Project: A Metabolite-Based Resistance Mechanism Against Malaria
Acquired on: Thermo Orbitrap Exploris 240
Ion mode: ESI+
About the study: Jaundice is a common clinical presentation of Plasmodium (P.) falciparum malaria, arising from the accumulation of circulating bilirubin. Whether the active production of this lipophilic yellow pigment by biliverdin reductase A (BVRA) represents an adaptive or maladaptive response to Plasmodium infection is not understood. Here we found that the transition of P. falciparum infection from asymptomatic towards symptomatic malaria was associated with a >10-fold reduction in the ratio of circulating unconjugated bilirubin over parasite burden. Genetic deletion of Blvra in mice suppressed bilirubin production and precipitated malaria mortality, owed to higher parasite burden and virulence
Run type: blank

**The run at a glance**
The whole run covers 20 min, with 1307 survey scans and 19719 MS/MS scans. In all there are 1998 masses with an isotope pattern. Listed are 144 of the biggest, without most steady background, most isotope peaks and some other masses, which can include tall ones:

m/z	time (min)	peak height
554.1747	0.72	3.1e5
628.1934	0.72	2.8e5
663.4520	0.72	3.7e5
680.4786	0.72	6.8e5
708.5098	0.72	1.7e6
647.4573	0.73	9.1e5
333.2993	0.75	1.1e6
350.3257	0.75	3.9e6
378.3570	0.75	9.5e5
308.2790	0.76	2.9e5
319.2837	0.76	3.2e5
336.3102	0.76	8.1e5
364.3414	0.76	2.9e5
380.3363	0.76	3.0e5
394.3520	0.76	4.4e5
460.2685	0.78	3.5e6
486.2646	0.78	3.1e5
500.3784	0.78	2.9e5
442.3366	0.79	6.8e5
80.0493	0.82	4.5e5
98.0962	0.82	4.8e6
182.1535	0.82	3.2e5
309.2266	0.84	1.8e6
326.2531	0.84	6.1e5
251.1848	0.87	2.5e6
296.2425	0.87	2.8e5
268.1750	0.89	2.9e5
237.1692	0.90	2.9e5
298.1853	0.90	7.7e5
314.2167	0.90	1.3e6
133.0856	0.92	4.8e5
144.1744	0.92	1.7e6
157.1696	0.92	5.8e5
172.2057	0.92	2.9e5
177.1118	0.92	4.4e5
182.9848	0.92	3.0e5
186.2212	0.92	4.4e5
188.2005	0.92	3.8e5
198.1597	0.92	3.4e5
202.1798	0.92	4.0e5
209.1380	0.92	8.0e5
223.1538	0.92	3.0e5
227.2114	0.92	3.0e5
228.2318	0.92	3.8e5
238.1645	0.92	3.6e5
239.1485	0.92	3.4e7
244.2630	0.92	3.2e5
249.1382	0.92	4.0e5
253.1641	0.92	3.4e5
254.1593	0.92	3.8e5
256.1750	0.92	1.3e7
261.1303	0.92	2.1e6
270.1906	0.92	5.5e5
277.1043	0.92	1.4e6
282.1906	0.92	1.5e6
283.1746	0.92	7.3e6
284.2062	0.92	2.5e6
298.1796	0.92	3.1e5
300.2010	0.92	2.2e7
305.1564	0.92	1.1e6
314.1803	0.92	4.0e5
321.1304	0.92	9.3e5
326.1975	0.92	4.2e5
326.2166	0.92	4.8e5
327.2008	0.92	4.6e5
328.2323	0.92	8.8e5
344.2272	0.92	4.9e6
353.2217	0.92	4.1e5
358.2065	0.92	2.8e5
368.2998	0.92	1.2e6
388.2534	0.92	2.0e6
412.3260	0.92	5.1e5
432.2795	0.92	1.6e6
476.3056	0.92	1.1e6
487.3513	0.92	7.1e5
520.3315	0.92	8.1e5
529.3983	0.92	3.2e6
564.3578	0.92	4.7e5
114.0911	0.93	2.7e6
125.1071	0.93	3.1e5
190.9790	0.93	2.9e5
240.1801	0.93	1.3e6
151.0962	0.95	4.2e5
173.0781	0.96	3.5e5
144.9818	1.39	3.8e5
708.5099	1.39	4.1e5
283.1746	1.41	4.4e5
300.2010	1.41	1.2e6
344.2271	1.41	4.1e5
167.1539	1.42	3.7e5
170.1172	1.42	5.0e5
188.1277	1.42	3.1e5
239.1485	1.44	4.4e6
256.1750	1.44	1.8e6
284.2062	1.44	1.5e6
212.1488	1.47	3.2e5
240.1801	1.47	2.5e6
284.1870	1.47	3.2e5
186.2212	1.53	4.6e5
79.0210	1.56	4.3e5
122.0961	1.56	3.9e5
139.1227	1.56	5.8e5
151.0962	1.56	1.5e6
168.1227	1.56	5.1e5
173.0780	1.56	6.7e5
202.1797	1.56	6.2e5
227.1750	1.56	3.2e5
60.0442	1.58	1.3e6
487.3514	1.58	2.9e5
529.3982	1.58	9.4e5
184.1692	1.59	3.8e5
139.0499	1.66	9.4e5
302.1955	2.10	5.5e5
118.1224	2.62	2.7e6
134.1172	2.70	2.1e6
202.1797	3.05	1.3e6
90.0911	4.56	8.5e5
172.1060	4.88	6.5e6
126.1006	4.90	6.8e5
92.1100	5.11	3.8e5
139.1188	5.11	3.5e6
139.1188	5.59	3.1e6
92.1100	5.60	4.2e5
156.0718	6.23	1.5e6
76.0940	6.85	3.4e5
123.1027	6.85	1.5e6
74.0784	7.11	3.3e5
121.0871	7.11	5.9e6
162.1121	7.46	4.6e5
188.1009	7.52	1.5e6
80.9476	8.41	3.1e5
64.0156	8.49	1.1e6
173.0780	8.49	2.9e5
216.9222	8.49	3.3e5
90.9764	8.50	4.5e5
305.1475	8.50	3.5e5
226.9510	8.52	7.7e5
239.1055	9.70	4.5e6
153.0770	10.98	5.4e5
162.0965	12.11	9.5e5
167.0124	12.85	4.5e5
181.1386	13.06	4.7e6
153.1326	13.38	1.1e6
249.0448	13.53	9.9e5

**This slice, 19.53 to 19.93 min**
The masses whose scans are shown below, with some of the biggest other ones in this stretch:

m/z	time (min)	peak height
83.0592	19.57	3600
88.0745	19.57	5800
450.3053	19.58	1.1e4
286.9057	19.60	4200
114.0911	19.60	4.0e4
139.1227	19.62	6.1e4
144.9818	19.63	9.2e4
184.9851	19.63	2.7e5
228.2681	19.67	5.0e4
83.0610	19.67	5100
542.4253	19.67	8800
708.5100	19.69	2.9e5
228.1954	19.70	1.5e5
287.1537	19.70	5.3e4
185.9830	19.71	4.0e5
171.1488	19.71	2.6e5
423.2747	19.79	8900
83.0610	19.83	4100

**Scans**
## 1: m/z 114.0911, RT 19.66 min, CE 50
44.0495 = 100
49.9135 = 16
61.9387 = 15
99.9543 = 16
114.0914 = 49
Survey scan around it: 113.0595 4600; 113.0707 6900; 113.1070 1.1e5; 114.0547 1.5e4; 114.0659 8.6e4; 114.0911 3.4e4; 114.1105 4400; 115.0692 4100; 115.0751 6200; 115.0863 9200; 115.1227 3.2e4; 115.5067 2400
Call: C6H12NO+; most likely C6H11NO as [M+H]+. No structure assigned. Estimated probability 0.73. The spectrum may be mixed.
Annotated peaks:
  114.0914 = precursor
  44.0495 = C2H6N+

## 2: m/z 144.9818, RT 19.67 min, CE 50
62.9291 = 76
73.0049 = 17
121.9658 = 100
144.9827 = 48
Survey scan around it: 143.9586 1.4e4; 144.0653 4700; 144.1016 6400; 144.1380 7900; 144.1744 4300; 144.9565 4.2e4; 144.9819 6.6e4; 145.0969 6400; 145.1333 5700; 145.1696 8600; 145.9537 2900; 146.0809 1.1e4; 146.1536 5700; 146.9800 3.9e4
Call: Likely inorganic or metal-containing ion. A better scan would help confirm this. Estimated probability 0.78.

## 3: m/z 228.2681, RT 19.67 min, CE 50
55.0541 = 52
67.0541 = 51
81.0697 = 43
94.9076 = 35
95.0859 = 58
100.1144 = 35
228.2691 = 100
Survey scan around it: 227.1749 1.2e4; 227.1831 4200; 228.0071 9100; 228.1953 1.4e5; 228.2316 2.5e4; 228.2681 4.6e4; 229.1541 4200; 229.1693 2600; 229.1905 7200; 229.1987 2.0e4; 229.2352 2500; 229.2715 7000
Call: Tentative composition C15H34N+. The spectrum may be mixed.

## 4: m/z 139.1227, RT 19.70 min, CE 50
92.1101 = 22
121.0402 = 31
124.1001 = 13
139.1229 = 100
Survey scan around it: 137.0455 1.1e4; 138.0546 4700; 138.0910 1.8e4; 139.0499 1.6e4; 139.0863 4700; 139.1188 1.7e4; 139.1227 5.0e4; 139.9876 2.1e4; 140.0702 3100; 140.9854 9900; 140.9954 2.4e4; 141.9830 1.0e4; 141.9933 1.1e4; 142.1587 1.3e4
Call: Tentative composition C8H15N2+.

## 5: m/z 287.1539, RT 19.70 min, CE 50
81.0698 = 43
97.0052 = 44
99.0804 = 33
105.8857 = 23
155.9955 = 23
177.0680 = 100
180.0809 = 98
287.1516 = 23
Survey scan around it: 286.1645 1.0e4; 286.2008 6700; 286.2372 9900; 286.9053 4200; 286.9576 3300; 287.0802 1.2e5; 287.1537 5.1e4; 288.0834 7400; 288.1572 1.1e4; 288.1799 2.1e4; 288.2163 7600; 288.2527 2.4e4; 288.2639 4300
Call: Not annotated. The spectrum may be mixed.

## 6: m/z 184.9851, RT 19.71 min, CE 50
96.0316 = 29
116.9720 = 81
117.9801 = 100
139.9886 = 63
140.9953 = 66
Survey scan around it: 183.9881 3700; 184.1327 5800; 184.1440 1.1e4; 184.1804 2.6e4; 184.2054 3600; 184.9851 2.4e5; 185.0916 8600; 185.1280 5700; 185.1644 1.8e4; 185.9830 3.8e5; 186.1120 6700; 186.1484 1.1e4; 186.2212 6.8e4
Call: Likely inorganic or metal-containing ion. A better scan would help confirm this. Estimated probability 0.78.

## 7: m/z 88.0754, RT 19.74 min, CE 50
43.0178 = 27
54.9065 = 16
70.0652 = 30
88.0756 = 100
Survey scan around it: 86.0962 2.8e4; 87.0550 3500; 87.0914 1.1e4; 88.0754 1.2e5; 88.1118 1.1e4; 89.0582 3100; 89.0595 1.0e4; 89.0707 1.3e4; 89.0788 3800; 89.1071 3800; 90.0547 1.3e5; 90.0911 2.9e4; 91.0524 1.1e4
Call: C4H10NO+; most likely C4H9NO as [M+H]+. No structure assigned. Estimated probability 0.77.
Annotated peaks:
  88.0756 = precursor
  70.0652 = C4H8N+
  43.0178 = C2H3O+
Ranked candidates for C4H9NO [M+H]+:
  2-(1-Aziridinyl)ethanol, OCCN1CC1 0.25
  (1-methylaziridin-2-yl)methanol, CN1CC1CO 0.03
  3-aminobut-3-en-2-ol, C=C(N)C(C)O 0.03
  none of these 0.69

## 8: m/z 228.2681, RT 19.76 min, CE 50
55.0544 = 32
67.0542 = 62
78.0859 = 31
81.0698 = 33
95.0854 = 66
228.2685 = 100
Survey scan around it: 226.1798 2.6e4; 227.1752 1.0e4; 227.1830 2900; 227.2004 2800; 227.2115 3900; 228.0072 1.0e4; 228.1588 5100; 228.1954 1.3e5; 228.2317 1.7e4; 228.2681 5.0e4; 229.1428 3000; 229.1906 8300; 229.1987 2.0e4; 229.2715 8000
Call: Tentative composition C15H34N+. The spectrum may be mixed.

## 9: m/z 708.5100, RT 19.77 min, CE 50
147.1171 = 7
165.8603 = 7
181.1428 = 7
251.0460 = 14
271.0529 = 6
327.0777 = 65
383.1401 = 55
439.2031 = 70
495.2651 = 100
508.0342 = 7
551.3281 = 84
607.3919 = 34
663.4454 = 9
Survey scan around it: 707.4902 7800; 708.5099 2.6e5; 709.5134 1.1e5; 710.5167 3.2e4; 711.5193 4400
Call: Tentative formulas, best first: C44H71NO4P+ 0.41.

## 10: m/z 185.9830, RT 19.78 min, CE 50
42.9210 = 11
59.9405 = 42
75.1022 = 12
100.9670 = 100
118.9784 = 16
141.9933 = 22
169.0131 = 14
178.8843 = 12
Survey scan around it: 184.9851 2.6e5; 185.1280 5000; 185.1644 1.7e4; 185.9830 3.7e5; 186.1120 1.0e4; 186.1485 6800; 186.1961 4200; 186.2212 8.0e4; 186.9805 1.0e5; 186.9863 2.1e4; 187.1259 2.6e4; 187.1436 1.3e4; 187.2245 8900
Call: Likely inorganic or metal-containing ion. Estimated probability 0.80.

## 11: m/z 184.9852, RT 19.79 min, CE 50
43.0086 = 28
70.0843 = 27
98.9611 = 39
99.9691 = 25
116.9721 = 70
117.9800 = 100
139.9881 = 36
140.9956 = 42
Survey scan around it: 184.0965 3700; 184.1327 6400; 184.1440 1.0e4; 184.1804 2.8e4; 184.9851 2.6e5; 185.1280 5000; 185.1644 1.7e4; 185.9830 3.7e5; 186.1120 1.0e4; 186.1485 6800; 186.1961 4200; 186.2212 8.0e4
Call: Likely inorganic or metal-containing ion. Estimated probability 0.80.

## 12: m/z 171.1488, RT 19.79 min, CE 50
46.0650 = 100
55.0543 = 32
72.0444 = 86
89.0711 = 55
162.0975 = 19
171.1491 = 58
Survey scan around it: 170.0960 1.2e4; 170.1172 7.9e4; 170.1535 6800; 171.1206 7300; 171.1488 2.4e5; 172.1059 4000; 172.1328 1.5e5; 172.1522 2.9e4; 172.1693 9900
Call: C9H19N2O+; most likely C9H18N2O as [M+H]+. No structure assigned. Estimated probability 0.99. Likely class: Organic carbonic acids and derivatives.
Annotated peaks:
  171.1491 = precursor
  89.0711 = C3H9N2O+
  72.0444 = C3H6NO+
  55.0543 = C4H7+
  46.0650 = C2H8N+
Ranked candidates for C9H18N2O [M+H]+:
  3-Cyclohexyl-1,1-dimethylurea, CN(C)C(=O)NC1CCCCC1 0.31
  none of these 0.69

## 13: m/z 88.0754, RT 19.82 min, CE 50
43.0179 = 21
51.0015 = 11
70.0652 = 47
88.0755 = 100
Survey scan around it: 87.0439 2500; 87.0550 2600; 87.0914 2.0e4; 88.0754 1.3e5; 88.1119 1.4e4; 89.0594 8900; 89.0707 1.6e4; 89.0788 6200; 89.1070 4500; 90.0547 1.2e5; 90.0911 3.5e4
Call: C4H10NO+; most likely C4H9NO as [M+H]+. No structure assigned. Estimated probability 0.74.
Annotated peaks:
  88.0755 = precursor
  70.0652 = C4H8N+
  43.0179 = C2H3O+
Ranked candidates for C4H9NO [M+H]+:
  2-(1-Aziridinyl)ethanol, OCCN1CC1 0.24
  3-aminobut-3-en-2-ol, C=C(N)C(C)O 0.04
  none of these 0.72

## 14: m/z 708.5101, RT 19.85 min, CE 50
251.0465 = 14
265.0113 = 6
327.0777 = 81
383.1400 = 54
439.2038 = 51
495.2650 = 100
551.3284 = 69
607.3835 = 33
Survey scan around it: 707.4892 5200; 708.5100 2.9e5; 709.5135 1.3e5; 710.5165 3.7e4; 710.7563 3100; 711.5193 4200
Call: Tentative formulas, best first: C44H71NO4P+ 0.30.

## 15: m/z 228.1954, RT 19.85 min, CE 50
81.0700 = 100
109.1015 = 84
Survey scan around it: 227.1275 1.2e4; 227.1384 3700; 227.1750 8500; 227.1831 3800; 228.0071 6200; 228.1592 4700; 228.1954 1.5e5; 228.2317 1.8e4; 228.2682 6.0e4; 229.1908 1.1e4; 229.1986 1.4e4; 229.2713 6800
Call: C13H26NO2+; most likely C13H22O2 as [M+NH4]+. No structure assigned. A better scan would help confirm this. Estimated probability 0.77.
Annotated peaks:
  109.1015 = C8H13+
  81.0700 = C6H9+
Ranked candidates for C13H22O2 [M+NH4]+:
  1,5-Dimethyl-1-vinylhex-4-enyl propionate, C=CC(C)(CCC=C(C)C)OC(=O)CC 0.19
  none of these 0.81

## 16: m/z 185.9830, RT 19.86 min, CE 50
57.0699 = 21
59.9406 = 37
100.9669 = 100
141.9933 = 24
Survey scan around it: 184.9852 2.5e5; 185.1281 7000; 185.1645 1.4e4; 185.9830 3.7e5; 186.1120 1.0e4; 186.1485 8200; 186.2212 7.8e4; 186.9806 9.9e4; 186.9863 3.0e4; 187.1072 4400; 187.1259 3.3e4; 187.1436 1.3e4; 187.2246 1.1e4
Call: Likely inorganic or metal-containing ion. Estimated probability 0.80.

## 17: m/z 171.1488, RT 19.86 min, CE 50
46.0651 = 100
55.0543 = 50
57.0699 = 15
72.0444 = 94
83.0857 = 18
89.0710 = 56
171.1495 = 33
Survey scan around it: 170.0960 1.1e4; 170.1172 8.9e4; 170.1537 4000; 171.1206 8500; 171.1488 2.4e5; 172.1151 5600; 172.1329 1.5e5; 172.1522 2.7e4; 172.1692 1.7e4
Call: C9H18N2O, seen as [M+H]+; assigned to 3-Cyclohexyl-1,1-dimethylurea, CN(C)C(=O)NC1CCCCC1. Estimated probability 0.92. Likely class: Organic carbonic acids and derivatives.
Annotated peaks:
  171.1495 = precursor
  89.0710 = C3H9N2O+
  83.0857 = C6H11+ from *C1CCCCC1
  72.0444 = C3H6NO+
  57.0699 = C4H9+
  55.0543 = C4H7+
  46.0651 = C2H8N+
Ranked candidates for C9H18N2O [M+H]+:
  3-Cyclohexyl-1,1-dimethylurea, CN(C)C(=O)NC1CCCCC1 0.92
  none of these 0.08

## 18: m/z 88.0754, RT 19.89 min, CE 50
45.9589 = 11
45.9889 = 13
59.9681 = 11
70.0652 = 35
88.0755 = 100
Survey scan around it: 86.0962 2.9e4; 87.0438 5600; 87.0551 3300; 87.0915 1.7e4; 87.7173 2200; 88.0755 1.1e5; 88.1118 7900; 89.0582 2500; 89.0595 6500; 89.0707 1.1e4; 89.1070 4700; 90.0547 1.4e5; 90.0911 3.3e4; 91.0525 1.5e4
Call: C4H10NO+; most likely C4H9NO as [M+H]+. No structure assigned.

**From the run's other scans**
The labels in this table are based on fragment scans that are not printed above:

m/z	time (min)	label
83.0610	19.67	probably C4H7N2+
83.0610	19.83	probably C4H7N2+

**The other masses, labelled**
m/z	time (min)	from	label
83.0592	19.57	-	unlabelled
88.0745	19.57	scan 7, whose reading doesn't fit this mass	unlabelled
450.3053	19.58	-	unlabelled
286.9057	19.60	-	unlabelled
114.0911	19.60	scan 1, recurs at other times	probably C6H11NO [M+H]+ (the spectrum may be mixed) (perhaps background, or a peak's tail)
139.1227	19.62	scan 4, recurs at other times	tentatively C8H15N2+ (perhaps background, or a peak's tail)
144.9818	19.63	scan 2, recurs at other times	probably an inorganic or metal-containing ion (perhaps background, or a peak's tail)
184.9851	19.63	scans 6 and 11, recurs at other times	probably an inorganic or metal-containing ion (perhaps background, or a peak's tail)
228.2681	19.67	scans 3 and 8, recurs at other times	tentatively C15H34N+ (the spectrum may be mixed) (perhaps background, or a peak's tail)
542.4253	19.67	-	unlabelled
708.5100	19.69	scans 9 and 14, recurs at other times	unlabelled (perhaps background, or a peak's tail)
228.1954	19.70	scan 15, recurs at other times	probably C13H22O2 [M+NH4]+ (perhaps background, or a peak's tail)
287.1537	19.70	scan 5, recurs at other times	unlabelled (perhaps background, or a peak's tail)
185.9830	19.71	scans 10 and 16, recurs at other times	probably an inorganic or metal-containing ion (perhaps background, or a peak's tail)
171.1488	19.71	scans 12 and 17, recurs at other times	3-Cyclohexyl-1,1-dimethylurea, C9H18N2O [M+H]+ (perhaps background, or a peak's tail)
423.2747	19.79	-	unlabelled